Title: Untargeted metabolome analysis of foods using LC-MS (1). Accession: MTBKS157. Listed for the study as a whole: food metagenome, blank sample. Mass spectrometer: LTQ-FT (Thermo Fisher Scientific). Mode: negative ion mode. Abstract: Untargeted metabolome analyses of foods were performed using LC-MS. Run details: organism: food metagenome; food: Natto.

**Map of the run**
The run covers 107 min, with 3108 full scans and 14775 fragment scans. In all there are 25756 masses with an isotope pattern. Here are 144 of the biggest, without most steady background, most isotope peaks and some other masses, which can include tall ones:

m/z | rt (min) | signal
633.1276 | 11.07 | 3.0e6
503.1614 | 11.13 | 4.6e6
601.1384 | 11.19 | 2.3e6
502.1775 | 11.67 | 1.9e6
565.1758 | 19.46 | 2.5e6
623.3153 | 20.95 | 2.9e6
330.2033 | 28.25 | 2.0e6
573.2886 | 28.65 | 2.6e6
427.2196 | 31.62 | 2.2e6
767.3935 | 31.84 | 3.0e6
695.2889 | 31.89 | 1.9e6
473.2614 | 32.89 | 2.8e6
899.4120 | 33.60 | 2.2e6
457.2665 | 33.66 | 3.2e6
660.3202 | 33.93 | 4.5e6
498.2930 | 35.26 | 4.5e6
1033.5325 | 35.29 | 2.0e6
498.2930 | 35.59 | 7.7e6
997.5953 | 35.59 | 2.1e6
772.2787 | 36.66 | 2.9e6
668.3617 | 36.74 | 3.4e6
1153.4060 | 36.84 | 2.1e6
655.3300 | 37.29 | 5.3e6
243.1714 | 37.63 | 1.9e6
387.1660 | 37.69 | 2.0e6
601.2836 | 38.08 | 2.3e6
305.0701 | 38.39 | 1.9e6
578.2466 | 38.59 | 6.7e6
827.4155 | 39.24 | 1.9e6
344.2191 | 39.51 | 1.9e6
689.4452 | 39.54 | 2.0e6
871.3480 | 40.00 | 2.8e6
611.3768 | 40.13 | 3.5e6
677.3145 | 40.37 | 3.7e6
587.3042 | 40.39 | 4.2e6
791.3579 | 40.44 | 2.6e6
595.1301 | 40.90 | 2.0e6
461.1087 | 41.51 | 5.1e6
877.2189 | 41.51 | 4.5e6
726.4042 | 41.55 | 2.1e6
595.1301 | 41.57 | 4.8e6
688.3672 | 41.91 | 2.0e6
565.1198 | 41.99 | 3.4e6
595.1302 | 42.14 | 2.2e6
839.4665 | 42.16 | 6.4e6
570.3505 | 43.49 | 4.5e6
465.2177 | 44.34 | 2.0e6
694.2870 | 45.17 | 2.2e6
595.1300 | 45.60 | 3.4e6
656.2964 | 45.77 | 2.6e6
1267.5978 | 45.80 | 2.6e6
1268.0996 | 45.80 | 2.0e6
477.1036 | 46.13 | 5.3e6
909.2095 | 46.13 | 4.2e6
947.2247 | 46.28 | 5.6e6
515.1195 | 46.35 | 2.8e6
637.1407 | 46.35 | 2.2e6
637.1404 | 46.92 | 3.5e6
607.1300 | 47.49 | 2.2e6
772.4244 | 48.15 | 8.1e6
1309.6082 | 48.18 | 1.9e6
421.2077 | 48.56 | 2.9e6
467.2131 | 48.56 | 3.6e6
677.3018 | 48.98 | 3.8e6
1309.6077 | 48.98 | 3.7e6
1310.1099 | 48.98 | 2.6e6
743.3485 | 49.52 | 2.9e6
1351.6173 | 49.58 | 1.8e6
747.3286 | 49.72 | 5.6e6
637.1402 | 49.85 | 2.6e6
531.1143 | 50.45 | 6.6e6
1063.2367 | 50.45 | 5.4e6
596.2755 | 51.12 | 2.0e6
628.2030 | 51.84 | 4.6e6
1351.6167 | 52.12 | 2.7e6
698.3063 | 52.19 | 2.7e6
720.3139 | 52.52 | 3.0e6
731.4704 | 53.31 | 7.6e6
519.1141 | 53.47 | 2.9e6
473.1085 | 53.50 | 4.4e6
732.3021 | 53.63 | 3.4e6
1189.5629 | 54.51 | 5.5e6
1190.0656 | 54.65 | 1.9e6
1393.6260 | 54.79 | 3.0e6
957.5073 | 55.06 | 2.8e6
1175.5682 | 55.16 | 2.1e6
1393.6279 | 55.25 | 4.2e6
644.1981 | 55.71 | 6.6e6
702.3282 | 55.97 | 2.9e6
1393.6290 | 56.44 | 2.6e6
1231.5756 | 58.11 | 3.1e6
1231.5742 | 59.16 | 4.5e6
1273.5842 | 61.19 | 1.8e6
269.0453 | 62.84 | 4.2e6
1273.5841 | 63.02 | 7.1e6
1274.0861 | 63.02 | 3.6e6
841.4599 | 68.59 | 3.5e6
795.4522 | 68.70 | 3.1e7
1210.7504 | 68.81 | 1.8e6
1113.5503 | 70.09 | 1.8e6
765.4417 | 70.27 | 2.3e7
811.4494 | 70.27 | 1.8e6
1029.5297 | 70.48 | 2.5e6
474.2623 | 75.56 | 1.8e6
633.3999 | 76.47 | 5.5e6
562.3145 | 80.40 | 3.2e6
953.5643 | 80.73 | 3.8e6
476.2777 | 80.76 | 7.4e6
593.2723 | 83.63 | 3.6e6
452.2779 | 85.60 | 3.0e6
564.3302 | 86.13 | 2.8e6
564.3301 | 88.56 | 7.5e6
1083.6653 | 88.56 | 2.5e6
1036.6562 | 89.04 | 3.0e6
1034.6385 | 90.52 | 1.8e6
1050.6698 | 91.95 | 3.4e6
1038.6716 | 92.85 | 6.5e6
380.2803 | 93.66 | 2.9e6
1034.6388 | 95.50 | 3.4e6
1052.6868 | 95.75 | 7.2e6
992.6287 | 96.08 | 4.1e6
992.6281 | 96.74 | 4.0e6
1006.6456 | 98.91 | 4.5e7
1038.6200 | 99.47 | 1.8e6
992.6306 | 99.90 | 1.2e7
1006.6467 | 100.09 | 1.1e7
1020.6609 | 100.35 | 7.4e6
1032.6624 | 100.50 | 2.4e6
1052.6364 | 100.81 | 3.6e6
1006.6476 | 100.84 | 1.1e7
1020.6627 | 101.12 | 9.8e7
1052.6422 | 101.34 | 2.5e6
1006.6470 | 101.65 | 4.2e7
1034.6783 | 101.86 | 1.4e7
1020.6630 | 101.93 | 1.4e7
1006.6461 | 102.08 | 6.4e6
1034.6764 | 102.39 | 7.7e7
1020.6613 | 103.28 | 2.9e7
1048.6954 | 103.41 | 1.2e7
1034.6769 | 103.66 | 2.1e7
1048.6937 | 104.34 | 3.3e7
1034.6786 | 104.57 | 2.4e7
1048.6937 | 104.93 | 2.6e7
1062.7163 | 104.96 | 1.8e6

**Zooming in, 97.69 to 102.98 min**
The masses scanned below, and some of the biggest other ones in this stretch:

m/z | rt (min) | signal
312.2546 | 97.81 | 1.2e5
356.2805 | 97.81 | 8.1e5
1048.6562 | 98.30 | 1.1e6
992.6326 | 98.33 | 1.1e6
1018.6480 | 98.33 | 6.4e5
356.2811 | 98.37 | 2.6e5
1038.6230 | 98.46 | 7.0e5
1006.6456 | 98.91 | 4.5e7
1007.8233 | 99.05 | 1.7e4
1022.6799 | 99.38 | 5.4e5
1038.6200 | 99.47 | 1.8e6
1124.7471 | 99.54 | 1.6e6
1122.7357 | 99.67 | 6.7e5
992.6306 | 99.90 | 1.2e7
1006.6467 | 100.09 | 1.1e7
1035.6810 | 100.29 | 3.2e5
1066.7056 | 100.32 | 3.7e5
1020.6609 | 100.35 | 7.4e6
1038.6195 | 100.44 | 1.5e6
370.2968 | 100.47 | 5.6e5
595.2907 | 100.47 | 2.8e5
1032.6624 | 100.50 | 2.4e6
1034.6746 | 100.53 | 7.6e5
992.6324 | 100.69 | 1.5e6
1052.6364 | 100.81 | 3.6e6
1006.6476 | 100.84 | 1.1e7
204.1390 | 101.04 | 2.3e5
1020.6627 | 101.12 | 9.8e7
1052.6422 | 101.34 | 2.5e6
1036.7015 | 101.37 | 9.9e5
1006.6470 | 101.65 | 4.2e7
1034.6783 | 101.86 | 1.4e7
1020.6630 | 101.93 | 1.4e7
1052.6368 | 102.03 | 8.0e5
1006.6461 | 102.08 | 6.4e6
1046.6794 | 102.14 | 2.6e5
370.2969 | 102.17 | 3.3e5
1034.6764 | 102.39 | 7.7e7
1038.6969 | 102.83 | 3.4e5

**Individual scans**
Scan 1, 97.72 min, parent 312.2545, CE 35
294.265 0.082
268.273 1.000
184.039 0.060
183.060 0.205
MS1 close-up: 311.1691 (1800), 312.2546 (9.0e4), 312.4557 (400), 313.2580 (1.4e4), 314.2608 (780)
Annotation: Tentative composition C18H34NO3-. Some main peaks are unassigned, so the spectrum may be mixed.

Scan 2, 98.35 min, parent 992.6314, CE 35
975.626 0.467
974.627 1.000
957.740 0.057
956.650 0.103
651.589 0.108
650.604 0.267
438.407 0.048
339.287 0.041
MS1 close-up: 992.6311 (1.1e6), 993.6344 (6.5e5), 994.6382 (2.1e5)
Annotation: Tentative composition C46H82N13O11-.

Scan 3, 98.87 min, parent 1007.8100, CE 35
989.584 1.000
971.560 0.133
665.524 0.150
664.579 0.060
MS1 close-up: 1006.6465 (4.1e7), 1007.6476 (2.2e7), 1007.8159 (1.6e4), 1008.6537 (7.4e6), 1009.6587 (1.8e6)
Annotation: Tentative composition C67H107O6-. Some main peaks are unassigned, so the spectrum may be mixed. The spectrum may be mixed.

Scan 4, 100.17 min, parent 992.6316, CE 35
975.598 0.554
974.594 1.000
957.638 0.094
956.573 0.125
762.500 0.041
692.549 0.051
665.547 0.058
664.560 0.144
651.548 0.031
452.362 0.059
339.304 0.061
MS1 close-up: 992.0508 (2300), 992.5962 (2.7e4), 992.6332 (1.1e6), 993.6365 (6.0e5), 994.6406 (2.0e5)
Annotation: Tentative composition C46H82N13O11-. (p = 0.60).
Chance of each structure for C46H83N13O11 [M-H]-: CCCC(NC(=O)C(NC(=O)C(NC(=O)C(NC(=O)CNC(=O)CN(C)C(C)=O)C(C)C)C(C)CC)C(C)O)C(=O)NC(C(=O)NC(CCCN=C(N)N)C(=O)N1CCCC1C(=O)NCC)C(C)CC 0.45 | not listed 0.55
Peak formulas, by exact mass: 975.598: C46H79N12O11- loss of NH3

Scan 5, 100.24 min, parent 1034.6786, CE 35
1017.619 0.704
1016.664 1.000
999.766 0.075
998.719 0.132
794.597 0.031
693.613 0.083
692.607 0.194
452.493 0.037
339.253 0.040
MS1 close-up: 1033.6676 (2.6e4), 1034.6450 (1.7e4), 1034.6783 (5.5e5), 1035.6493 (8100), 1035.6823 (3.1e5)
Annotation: Tentatively Surfactin C, CC(C)CCCCCCCCCC1CC(O)=NC(CCC(=O)O)C(O)=NC(CC(C)C)C(O)=NC(CC(C)C)C(O)=NC(C(C)C)C(O)=NC(CC(=O)O)C(O)=NC(CC(C)C)C(O)=NC(CC(C)C)C(=O)O1 or a related isomer (C53H93N7O13, [M-H]-). (p = 0.62).
Chance of each structure for C53H93N7O13 [M-H]-: Surfactin C, CC(C)CCCCCCCCCC1CC(O)=NC(CCC(=O)O)C(O)=NC(CC(C)C)C(O)=NC(CC(C)C)C(O)=NC(C(C)C)C(O)=NC(CC(=O)O)C(O)=NC(CC(C)C)C(O)=NC(CC(C)C)C(=O)O1 0.30 | not listed 0.70
Peak formulas, by exact mass: 1016.664: C53H90N7O12- loss of H2O

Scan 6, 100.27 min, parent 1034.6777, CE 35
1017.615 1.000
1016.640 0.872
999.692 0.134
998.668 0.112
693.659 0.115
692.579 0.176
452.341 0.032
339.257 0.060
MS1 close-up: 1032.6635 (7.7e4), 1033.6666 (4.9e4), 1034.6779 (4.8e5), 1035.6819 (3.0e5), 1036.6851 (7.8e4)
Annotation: Tentative composition C53H92N7O13-.

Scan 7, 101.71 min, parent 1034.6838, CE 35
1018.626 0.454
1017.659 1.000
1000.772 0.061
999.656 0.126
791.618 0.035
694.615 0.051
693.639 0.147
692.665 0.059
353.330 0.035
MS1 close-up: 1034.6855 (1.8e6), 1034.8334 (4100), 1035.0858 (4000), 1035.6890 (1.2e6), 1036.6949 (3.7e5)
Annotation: Tentative composition C53H92N7O13-. (p = 0.61).
Peak formulas, by exact mass: 1017.659: C53H89N6O13- loss of NH3

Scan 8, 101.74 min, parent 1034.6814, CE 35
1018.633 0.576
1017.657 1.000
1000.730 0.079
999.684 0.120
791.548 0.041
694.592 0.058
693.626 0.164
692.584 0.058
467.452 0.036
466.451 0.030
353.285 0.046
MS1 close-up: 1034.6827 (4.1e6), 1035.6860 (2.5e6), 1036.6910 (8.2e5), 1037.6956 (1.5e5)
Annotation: Tentative composition C53H92N7O13-. (p = 0.67).
Chance of each structure for C53H93N7O13 [M-H]-: Surfactin C, CC(C)CCCCCCCCCC1CC(O)=NC(CCC(=O)O)C(O)=NC(CC(C)C)C(O)=NC(CC(C)C)C(O)=NC(C(C)C)C(O)=NC(CC(=O)O)C(O)=NC(CC(C)C)C(O)=NC(CC(C)C)C(=O)O1 0.11 | not listed 0.89
Peak formulas, by exact mass: 1017.657: C53H89N6O13- loss of NH3

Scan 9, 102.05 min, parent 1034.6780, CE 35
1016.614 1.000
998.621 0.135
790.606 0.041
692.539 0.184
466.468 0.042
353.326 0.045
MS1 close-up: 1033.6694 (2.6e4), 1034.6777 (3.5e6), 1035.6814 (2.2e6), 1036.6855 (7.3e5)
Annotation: Tentative composition C53H92N7O13-. A better scan would help confirm this. Some main peaks are unassigned, so the spectrum may be mixed.

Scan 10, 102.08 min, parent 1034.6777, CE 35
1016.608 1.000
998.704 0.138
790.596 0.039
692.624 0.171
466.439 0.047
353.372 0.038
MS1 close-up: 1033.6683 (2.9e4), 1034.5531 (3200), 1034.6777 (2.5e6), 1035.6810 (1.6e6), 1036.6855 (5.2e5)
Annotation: Tentative composition C53H92N7O13-. A better scan would help confirm this. Some main peaks are unassigned, so the spectrum may be mixed.

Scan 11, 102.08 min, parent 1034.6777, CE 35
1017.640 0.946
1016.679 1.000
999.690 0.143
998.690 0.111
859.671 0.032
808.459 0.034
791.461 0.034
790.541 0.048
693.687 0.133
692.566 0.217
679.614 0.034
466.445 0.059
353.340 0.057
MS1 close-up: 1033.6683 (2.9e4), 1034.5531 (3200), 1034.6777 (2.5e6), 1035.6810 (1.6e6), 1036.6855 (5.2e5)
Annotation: Tentative composition C53H92N7O13-.

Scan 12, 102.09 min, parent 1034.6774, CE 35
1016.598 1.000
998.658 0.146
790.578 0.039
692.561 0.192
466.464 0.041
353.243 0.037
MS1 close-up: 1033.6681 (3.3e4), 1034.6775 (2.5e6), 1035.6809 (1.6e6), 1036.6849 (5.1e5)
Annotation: Tentative composition C53H92N7O13-. A better scan would help confirm this. Some main peaks are unassigned, so the spectrum may be mixed.

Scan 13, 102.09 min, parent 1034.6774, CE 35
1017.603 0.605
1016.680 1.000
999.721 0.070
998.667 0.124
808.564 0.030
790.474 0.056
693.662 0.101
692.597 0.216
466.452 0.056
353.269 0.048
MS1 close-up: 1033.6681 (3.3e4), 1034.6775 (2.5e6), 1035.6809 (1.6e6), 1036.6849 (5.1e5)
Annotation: Tentative composition C53H92N7O13-. A better scan would help confirm this.

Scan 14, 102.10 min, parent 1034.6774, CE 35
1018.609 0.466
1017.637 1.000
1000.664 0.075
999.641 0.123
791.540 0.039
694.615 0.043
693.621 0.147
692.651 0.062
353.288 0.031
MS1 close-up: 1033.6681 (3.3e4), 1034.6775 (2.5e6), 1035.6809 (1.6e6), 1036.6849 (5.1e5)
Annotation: Tentative composition C53H92N7O13-. A better scan would help confirm this.

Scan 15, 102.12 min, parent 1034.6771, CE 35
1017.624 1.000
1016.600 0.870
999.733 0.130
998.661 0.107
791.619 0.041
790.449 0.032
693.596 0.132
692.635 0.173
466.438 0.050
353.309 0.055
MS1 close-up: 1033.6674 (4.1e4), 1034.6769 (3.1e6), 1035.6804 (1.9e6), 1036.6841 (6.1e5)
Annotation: Tentative composition C53H92N7O13-. A better scan would help confirm this. Some main peaks are unassigned, so the spectrum may be mixed.

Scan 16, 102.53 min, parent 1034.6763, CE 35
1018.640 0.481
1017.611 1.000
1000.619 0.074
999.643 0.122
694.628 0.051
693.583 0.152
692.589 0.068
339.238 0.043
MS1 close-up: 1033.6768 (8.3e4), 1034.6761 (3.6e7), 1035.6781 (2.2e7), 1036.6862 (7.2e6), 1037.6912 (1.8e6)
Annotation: Tentative composition C53H92N7O13-. Some main peaks are unassigned, so the spectrum may be mixed.

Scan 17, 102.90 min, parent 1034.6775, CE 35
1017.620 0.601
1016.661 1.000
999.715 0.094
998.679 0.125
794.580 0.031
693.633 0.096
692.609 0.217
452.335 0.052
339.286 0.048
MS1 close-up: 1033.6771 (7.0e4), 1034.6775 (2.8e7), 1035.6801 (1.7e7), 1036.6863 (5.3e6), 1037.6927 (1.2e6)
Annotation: Tentatively Surfactin C, CC(C)CCCCCCCCCC1CC(O)=NC(CCC(=O)O)C(O)=NC(CC(C)C)C(O)=NC(CC(C)C)C(O)=NC(C(C)C)C(O)=NC(CC(=O)O)C(O)=NC(CC(C)C)C(O)=NC(CC(C)C)C(=O)O1 or a related isomer (C53H93N7O13, [M-H]-). (p = 0.62).
Chance of each structure for C53H93N7O13 [M-H]-: Surfactin C, CC(C)CCCCCCCCCC1CC(O)=NC(CCC(=O)O)C(O)=NC(CC(C)C)C(O)=NC(CC(C)C)C(O)=NC(C(C)C)C(O)=NC(CC(=O)O)C(O)=NC(CC(C)C)C(O)=NC(CC(C)C)C(=O)O1 0.30 | not listed 0.70
Peak formulas, by exact mass: 1016.661: C53H90N7O12- loss of H2O | 339.286: C17H35N6O-

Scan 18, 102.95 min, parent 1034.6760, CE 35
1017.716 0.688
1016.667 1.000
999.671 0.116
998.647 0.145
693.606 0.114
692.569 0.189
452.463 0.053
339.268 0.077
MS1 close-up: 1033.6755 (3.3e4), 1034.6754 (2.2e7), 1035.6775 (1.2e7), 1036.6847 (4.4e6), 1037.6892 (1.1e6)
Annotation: Tentatively Surfactin C, CC(C)CCCCCCCCCC1CC(O)=NC(CCC(=O)O)C(O)=NC(CC(C)C)C(O)=NC(CC(C)C)C(O)=NC(C(C)C)C(O)=NC(CC(=O)O)C(O)=NC(CC(C)C)C(O)=NC(CC(C)C)C(=O)O1 or a related isomer (C53H93N7O13, [M-H]-). (p = 0.54).
Peak formulas, by exact mass: 1016.667: C53H90N7O12- loss of H2O | 998.647: C53H88N7O11- loss of 2 H2O | 452.463: C28H58N3O-

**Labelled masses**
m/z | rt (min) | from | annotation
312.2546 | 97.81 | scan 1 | tentatively C18H34NO3- (the spectrum may be mixed)
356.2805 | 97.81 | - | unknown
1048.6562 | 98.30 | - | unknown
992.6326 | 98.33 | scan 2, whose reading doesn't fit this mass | unknown
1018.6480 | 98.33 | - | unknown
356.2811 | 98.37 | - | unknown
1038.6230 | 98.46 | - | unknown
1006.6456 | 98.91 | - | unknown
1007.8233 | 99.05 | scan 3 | tentatively C67H107O6- (the spectrum may be mixed)
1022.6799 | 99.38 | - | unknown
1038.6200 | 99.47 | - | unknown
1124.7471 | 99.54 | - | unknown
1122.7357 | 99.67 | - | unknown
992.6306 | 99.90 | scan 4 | tentatively C46H82N13O11-
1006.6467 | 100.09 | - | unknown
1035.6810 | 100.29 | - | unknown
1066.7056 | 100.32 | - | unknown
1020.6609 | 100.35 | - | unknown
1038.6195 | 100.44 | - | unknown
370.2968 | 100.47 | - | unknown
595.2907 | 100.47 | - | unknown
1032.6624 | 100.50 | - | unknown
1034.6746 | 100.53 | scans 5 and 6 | tentatively Surfactin C or an isomer, C53H93N7O13 [M-H]-
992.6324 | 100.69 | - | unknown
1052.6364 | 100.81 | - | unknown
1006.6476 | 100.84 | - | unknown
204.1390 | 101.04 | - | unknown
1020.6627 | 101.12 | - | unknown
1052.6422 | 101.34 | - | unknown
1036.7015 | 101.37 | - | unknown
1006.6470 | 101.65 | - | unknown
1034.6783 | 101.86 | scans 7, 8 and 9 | tentatively C53H92N7O13-
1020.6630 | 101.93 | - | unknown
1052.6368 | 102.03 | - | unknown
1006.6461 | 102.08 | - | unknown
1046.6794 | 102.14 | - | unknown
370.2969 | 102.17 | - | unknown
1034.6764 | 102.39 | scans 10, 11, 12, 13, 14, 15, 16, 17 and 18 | tentatively Surfactin C or an isomer, C53H93N7O13 [M-H]-
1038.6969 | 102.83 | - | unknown